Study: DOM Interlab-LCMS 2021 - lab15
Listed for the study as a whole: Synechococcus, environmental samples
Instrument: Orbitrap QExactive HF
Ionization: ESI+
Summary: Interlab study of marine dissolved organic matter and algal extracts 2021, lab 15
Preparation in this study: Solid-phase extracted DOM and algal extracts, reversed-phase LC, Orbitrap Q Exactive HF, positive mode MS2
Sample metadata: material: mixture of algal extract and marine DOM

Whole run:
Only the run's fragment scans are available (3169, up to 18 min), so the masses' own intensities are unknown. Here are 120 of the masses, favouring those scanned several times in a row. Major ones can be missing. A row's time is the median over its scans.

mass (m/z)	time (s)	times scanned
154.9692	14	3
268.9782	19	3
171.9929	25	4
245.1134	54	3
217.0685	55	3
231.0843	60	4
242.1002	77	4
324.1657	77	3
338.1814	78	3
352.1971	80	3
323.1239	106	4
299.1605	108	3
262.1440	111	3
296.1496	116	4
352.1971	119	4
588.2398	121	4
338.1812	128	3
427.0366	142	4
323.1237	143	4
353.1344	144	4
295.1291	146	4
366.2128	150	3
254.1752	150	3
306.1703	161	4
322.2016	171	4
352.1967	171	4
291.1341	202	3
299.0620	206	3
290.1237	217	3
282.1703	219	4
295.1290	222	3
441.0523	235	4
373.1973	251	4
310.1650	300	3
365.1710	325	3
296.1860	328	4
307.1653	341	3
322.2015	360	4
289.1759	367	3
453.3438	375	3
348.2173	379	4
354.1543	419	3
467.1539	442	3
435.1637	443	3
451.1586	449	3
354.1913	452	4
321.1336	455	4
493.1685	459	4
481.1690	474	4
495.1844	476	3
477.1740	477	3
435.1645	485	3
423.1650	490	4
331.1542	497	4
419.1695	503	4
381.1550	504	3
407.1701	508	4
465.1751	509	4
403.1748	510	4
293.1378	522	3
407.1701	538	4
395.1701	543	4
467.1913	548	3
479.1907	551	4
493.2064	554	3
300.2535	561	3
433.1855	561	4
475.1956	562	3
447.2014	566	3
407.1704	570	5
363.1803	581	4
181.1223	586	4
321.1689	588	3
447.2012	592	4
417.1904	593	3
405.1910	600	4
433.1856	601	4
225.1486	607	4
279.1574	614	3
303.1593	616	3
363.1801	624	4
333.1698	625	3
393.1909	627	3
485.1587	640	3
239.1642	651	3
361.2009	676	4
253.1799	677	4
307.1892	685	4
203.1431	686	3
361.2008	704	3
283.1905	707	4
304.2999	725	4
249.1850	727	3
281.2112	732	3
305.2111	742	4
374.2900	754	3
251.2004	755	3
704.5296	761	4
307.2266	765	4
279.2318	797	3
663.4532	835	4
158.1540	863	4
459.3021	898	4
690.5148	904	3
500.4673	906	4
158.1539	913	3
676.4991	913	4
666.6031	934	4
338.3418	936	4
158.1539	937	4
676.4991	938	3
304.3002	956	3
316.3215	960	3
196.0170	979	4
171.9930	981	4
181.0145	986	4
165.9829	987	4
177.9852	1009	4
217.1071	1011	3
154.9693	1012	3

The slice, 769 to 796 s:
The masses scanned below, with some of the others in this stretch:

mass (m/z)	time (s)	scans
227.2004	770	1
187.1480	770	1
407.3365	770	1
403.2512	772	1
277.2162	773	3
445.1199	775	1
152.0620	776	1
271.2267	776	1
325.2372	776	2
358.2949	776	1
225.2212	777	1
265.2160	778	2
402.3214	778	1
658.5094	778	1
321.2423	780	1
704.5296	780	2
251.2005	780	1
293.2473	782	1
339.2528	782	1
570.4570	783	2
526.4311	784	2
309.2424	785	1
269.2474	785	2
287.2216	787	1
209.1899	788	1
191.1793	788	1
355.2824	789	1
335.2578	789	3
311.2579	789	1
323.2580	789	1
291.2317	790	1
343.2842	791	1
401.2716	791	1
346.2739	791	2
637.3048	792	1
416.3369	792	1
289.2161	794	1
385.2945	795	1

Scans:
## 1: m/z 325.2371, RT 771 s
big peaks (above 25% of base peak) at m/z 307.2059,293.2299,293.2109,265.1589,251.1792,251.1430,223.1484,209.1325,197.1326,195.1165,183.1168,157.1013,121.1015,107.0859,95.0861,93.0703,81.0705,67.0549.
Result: Ion formula probably C19H33O4+. Confidence 0.81.
Peak assignments: 293.2109 C18H29O3+ (loss of CH4O); 223.1484 C17H19+; 209.1325 C16H17+; 157.1013 C12H13+; 121.1015 C9H13+; 107.0859 C8H11+; 95.0861 C7H11+; 93.0703 C7H9+; 81.0705 C6H9+; 67.0549 C5H7+

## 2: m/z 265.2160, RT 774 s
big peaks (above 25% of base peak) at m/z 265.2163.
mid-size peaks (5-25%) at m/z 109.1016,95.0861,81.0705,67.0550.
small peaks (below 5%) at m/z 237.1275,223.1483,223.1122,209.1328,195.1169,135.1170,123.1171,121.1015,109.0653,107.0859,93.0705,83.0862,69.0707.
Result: Composition C17H29O2+; not identified further. Confidence 0.98.
Peak assignments: 265.2163 C17H29O2+ precursor; 135.1170 C10H15+; 123.1171 C9H15+; 121.1015 C9H13+; 109.1016 C8H13+; 109.0653 C7H9O+; 107.0859 C8H11+; 95.0861 C7H11+; 93.0705 C7H9+; 83.0862 C6H11+; 81.0705 C6H9+; 69.0707 C5H9+; 67.0550 C5H7+

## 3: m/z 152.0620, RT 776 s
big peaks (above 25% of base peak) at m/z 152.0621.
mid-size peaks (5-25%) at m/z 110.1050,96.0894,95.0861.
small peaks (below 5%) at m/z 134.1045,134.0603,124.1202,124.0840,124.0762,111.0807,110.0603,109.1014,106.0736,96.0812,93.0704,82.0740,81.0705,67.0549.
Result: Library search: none. No confident formula.

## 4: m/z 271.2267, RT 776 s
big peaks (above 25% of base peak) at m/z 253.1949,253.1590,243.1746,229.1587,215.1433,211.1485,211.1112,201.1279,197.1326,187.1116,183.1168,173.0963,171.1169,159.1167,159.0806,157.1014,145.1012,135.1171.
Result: Ion formula probably C16H31O3+. This spectrum alone may not be enough to confirm it.

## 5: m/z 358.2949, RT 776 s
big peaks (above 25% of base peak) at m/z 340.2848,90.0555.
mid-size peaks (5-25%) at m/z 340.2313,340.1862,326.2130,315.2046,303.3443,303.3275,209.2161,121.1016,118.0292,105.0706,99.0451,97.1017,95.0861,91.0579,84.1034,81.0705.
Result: Composition C20H40NO4+; not identified further. Confidence 0.99. Likely class: Carboxylic acids and derivatives.
Peak assignments: 340.2848 C20H38NO3+ (loss of H2O); 121.1016 C9H13+; 105.0706 C8H9+; 99.0451 C5H7O2+; 97.1017 C7H13+; 95.0861 C7H11+; 90.0555 C3H8NO2+; 81.0705 C6H9+

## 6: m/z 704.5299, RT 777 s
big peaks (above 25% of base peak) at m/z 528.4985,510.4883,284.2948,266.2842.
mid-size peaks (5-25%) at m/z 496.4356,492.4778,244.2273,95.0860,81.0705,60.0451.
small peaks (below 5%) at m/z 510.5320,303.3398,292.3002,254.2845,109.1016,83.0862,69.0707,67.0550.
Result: Tentatively Alpha-Galactouronosylceramide II, CCCCCCCCCCCCCCCC(O)C(COC1OC(C(=O)O)C(O)C(O)C1O)NC(=O)C(O)CCCCCCCCCCCC or a related isomer (C38H73NO10, [M+H]+). Confidence 0.69. Likely class: Sphingolipids.
Peak assignments: 528.4985 C32H66NO4+; 510.4883 C32H64NO3+; 492.4778 C32H62NO2+; 292.3002 C20H38N+; 284.2948 C18H38NO+; 266.2842 C18H36N+; 254.2845 C17H36N+; 244.2273 C14H30NO2+; 95.0860 C7H11+; 83.0862 C6H11+; 81.0705 C6H9+; 60.0451 C2H6NO+

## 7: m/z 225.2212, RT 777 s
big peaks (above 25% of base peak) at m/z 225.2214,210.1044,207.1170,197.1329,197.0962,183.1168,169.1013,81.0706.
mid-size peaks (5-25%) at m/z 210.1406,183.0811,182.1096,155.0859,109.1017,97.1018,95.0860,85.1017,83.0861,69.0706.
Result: Composition C15H29O+; not identified further. This ion alone may not settle the call.

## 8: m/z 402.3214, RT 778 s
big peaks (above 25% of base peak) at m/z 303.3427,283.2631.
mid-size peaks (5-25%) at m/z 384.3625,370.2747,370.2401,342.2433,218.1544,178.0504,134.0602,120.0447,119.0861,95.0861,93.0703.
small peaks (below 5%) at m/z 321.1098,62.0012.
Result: Ion formula probably C22H44NO5+. A better scan would help confirm this. Confidence 0.69.
Peak assignments: 283.2631 C18H35O2+; 218.1544 C14H20NO+; 134.0602 C8H8NO+; 120.0447 C7H6NO+; 119.0861 C9H11+; 95.0861 C7H11+; 93.0703 C7H9+

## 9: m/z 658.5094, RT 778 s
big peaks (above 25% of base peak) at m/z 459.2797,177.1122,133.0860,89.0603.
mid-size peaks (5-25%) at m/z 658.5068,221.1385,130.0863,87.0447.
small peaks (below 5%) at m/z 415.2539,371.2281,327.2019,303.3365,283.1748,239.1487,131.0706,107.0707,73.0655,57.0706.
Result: Likely formula C33H68O11 ([M+NH4]+, ion C33H72NO11+). Confidence 0.76. Likely class: Organooxygen compounds.
Peak assignments: 658.5068 C33H72NO11+ precursor; 415.2539 C18H39O10+; 239.1487 C10H23O6+; 221.1385 C10H21O5+; 177.1122 C8H17O4+; 133.0860 C6H13O3+; 107.0707 C4H11O3+; 89.0603 C4H9O2+; 87.0447 C4H7O2+
Ranked candidates for C33H68O11 [M+NH4]+: C13-Alcohol-10-ethoxylate, CCCCCCCCCCCCCOCCOCCOCCOCCOCCOCCOCCOCCOCCOCCO 23%; CCCCCCCCCCCC(C)OCCOCCOCCOCCOCCOCCOCCOCCOCCOCCO 20%; CC(C)CCCCCCCCCCOCCOCCOCCOCCOCCOCCOCCOCCOCCOCCO 5%; none of these 52%

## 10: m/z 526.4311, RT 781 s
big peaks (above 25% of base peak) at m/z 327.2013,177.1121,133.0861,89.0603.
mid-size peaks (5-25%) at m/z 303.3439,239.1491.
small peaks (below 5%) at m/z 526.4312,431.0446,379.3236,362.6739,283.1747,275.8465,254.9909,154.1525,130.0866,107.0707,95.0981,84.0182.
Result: Likely formula C27H56O8 ([M+NH4]+, ion C27H60NO8+). Confidence 0.98. Likely class: Organooxygen compounds.
Peak assignments: 526.4312 C27H60NO8+ precursor; 327.2013 C14H31O8+; 239.1491 C10H23O6+
Ranked candidates for C27H56O8 [M+NH4]+: CCCCCCCCCCCCCOCCOCCOCCOCCOCCOCCOCCO 19%; CCCCCCCCCCCC(C)OCCOCCOCCOCCOCCOCCOCCO (in silico) 10%; none of these 71%

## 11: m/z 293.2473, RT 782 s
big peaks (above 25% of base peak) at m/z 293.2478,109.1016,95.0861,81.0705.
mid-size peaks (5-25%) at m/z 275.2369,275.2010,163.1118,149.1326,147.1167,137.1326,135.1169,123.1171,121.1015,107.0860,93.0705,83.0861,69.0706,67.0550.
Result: Composition C19H33O2+; not identified further. Confidence 1.00. Likely class: Fatty Acyls.
Peak assignments: 293.2478 C19H33O2+ precursor; 275.2369 C19H31O+ (loss of H2O); 163.1118 C11H15O+; 149.1326 C11H17+; 147.1167 C11H15+; 137.1326 C10H17+; 135.1169 C10H15+; 123.1171 C9H15+; 121.1015 C9H13+; 109.1016 C8H13+; 107.0860 C8H11+; 95.0861 C7H11+; 93.0705 C7H9+; 83.0861 C6H11+; 81.0705 C6H9+; 69.0706 C5H9+; 67.0550 C5H7+

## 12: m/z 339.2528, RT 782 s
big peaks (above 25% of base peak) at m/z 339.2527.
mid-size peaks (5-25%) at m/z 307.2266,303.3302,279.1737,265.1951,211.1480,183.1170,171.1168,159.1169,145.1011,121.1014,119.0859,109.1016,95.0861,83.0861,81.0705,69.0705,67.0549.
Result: Likely formula C20H34O4 ([M+H]+, ion C20H35O4+). Confidence 0.84.
Peak assignments: 339.2527 C20H35O4+ precursor; 307.2266 C19H31O3+ (loss of CH4O); 183.1170 C14H15+; 171.1168 C13H15+; 159.1169 C12H15+; 145.1011 C11H13+; 121.1014 C9H13+; 119.0859 C9H11+; 109.1016 C8H13+; 95.0861 C7H11+; 83.0861 C6H11+; 81.0705 C6H9+; 69.0705 C5H9+; 67.0549 C5H7+
Ranked candidates for C20H34O4 [M+H]+: aphidicolin, CC1(CO)C(O)CCC2(C)C1CCC1CC3CC12CCC3(O)CO 12%; none of these 88%

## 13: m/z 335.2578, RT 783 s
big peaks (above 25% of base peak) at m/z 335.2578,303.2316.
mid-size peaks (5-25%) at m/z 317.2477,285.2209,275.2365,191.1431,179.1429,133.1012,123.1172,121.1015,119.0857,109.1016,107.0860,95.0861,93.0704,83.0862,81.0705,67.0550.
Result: Composition C21H35O3+; not identified further.

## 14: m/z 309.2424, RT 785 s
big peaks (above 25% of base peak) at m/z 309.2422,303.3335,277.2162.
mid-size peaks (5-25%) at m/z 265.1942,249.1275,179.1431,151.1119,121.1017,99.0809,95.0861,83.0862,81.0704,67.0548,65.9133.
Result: Composition C19H33O3+; not identified further. Confidence 0.99.
Peak assignments: 309.2422 C19H33O3+ precursor; 277.2162 C18H29O2+ (loss of CH4O); 179.1431 C12H19O+; 151.1119 C10H15O+; 121.1017 C9H13+; 99.0809 C6H11O+; 95.0861 C7H11+; 83.0862 C6H11+; 81.0704 C6H9+; 67.0548 C5H7+

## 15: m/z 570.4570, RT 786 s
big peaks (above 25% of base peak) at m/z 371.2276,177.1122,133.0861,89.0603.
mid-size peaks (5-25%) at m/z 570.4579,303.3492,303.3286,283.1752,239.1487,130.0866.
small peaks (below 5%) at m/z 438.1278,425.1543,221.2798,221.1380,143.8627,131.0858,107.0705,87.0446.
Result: Likely formula C29H60O9 ([M+NH4]+, ion C29H64NO9+). Confidence 0.93. Likely class: Organooxygen compounds.
Peak assignments: 570.4579 C29H64NO9+ precursor; 371.2276 C16H35O9+; 283.1752 C12H27O7+; 239.1487 C10H23O6+; 221.1380 C10H21O5+; 177.1122 C8H17O4+; 133.0861 C6H13O3+; 107.0705 C4H11O3+; 89.0603 C4H9O2+
Ranked candidates for C29H60O9 [M+NH4]+: CCCCCCCCCCCC(C)OCCOCCOCCOCCOCCOCCOCCOCCO 26%; CCCCCCCCCCCCCOCCOCCOCCOCCOCCOCCOCCOCCO 14%; CCCCCCCCCCC(CC)OCCOCCOCCOCCOCCOCCOCCOCCO (in silico) 4%; CCCCCCC(CCCCCC)OCCOCCOCCOCCOCCOCCOCCOCCO (in silico) 3%; none of these 53%

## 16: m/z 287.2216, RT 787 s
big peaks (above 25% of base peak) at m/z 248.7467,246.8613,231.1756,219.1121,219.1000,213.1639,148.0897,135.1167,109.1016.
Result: Ion formula probably C16H31O4+. A better scan would help confirm this.

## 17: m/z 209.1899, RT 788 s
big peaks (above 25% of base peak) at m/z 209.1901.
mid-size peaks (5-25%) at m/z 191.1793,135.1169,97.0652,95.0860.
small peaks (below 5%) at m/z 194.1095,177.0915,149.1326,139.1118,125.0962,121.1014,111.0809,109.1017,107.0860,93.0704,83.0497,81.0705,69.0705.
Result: Likely formula C14H24O ([M+H]+, ion C14H25O+). Confidence 0.76.
Peak assignments: 209.1901 C14H25O+ precursor; 191.1793 C14H23+ (loss of H2O); 149.1326 C11H17+ (loss of C3H8O); 139.1118 C9H15O+ (loss of C5H10); 135.1169 C10H15+ (loss of C4H10O); 125.0962 C8H13O+ (loss of C6H12); 121.1014 C9H13+ (loss of C5H12O); 111.0809 C7H11O+ (loss of C7H14); 109.1017 C8H13+; 107.0860 C8H11+; 97.0652 C6H9O+; 95.0860 C7H11+; 93.0704 C7H9+; 83.0497 C5H7O+; 81.0705 C6H9+; 69.0705 C5H9+

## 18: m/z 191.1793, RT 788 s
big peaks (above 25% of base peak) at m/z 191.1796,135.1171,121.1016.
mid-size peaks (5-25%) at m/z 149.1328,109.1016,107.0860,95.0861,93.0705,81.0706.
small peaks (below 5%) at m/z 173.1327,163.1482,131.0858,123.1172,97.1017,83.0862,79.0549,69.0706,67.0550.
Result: Appears at about the same time as scan 17, and the two masses fit one molecule, C14H24O, as [M+H]+ there and [M+H-H2O]+ here. The ion is then C14H23+.
Peak assignments: 191.1796 C14H23+ precursor; 163.1482 C12H19+ (loss of C2H4); 149.1328 C11H17+ (loss of C3H6); 135.1171 C10H15+ (loss of C4H8); 123.1172 C9H15+ (loss of C5H8); 121.1016 C9H13+ (loss of C5H10); 109.1016 C8H13+ (loss of C6H10); 107.0860 C8H11+ (loss of C6H12); 97.1017 C7H13+ (loss of C7H10); 95.0861 C7H11+ (loss of C7H12); 93.0705 C7H9+ (loss of C7H14); 83.0862 C6H11+; 81.0706 C6H9+; 79.0549 C6H7+; 69.0706 C5H9+; 67.0550 C5H7+

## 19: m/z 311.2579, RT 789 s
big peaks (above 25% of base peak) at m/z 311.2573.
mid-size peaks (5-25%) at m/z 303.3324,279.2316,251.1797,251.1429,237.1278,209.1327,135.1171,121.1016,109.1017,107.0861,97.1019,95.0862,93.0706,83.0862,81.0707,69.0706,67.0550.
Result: Composition C19H35O3+; not identified further. Confidence 1.00.
Peak assignments: 311.2573 C19H35O3+ precursor; 135.1171 C10H15+; 121.1016 C9H13+; 109.1017 C8H13+; 107.0861 C8H11+; 97.1019 C7H13+; 95.0862 C7H11+; 93.0706 C7H9+; 83.0862 C6H11+; 81.0707 C6H9+; 69.0706 C5H9+; 67.0550 C5H7+

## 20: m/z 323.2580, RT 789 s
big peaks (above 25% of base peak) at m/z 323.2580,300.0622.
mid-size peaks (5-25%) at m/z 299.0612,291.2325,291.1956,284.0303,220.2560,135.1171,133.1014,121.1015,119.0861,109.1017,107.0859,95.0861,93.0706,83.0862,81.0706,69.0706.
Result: Composition C20H35O3+; not identified further.

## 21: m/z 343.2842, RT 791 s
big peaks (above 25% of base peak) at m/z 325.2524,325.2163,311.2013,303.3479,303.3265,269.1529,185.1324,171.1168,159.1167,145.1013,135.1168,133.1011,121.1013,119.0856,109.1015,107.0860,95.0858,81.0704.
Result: Ion formula probably C20H39O4+. Confidence 0.81.
Peak assignments: 185.1324 C14H17+; 171.1168 C13H15+; 159.1167 C12H15+; 145.1013 C11H13+; 135.1168 C10H15+; 133.1011 C10H13+; 121.1013 C9H13+; 119.0856 C9H11+; 109.1015 C8H13+; 107.0860 C8H11+; 95.0858 C7H11+; 81.0704 C6H9+

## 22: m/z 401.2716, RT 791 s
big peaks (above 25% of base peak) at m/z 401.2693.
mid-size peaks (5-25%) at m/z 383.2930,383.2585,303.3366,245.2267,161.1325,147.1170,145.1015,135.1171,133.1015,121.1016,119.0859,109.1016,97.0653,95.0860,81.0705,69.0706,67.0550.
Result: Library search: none. No confident formula. Low-mass fragments fit 161.1325 C12H17+, 147.1170 C11H15+, 145.1015 C11H13+, 135.1171 C10H15+, 133.1015 C10H13+, 121.1016 C9H13+, 119.0859 C9H11+, 109.1016 C8H13+, 97.0653 C6H9O+, 95.0860 C7H11+, 81.0705 C6H9+.

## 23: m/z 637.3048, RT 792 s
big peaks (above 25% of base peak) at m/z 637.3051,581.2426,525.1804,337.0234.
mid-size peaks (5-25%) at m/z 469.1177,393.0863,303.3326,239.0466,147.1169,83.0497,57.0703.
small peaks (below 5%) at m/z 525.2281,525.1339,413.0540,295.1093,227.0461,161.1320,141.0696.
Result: [M+H]+ of C33H50O8P2; best candidate, uncertain: CC(C)(C)c1ccc(OP2(=O)OCC3(CO2)COP(=O)(Oc2ccc(C(C)(C)C)cc2C(C)(C)C)OC3)c(C(C)(C)C)c1. Confidence 0.65. Likely class: Organic phosphoric acids and derivatives.
Peak assignments: 637.3051 C33H51O8P2+ precursor; 581.2426 C29H43O8P2+ (loss of C4H8); 525.1804 C25H35O8P2+; 469.1177 C21H27O8P2+; 393.0863 C15H23O8P2+; 239.0466 C11H12O4P+; 147.1169 C11H15+; 83.0497 C5H7O+; 57.0703 C4H9+
Ranked candidates for C33H50O8P2 [M+H]+: CC(C)(C)c1ccc(OP2(=O)OCC3(CO2)COP(=O)(Oc2ccc(C(C)(C)C)cc2C(C)(C)C)OC3)c(C(C)(C)C)c1 65%; none of these 35%

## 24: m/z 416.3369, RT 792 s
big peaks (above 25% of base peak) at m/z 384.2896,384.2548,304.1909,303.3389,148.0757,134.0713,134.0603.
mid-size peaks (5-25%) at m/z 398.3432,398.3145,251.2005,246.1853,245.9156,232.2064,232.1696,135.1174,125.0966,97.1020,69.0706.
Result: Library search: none. No confident formula. Low-mass fragments fit 148.0757 C9H10NO+, 135.1174 C10H15+, 134.0713 C7H8N3+, 125.0966 C8H13O+.

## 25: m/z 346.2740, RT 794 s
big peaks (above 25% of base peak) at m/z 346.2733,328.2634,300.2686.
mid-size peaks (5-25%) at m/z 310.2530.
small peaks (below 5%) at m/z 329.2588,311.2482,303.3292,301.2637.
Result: Composition C22H36NO2+; not identified further. Confidence 1.00.
Peak assignments: 346.2733 C22H36NO2+ precursor; 328.2634 C22H34NO+ (loss of H2O); 310.2530 C22H32N+ (loss of 2 H2O); 300.2686 C21H34N+ (loss of CH2O2)

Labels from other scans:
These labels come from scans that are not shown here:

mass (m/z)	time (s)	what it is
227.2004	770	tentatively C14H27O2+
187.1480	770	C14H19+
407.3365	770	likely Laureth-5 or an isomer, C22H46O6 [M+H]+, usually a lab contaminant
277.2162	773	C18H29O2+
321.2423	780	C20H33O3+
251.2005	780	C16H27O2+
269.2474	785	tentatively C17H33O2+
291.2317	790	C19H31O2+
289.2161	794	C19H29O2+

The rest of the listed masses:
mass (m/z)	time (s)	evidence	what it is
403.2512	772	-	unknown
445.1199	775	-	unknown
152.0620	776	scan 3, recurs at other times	unknown (perhaps background, or a peak's tail)
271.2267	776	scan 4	tentatively C16H31O3+
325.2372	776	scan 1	tentatively C19H33O4+
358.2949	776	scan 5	C20H40NO4+
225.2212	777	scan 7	probably C15H29O+
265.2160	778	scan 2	C17H29O2+
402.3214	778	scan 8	tentatively C22H44NO5+
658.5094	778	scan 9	probably C33H68O11 [M+NH4]+
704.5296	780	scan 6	tentatively Alpha-Galactouronosylceramide II or an isomer, C38H73NO10 [M+H]+
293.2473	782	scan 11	C19H33O2+
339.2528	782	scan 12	probably C20H34O4 [M+H]+
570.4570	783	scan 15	probably C29H60O9 [M+NH4]+
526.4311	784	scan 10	probably C27H56O8 [M+NH4]+
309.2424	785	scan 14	C19H33O3+
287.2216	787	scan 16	tentatively C16H31O4+
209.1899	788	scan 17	probably C14H24O [M+H]+
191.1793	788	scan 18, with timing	probably [M+H-H2O]+ of the molecule that gives 209.1899 (C14H24O)
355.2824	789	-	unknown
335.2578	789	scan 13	probably C21H35O3+
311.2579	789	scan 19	C19H35O3+
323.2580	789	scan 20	probably C20H35O3+
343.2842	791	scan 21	tentatively C20H39O4+
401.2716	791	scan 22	unknown
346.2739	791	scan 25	C22H36NO2+
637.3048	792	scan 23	tentatively CC(C)(C)c1ccc(OP2(=O)OCC3(CO2)COP(=O)(Oc2ccc(C(C)(C)C)cc2C(C)(C)C)OC3)c(C(C)(C)C)c1, C33H50O8P2 [M+H]+, usually a lab contaminant
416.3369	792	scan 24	unknown
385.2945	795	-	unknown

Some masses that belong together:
- At 788 s, 2 masses probably come from one molecule, C14H24O: 209.1899 [M+H]+ and 191.1793 [M+H-H2O]+.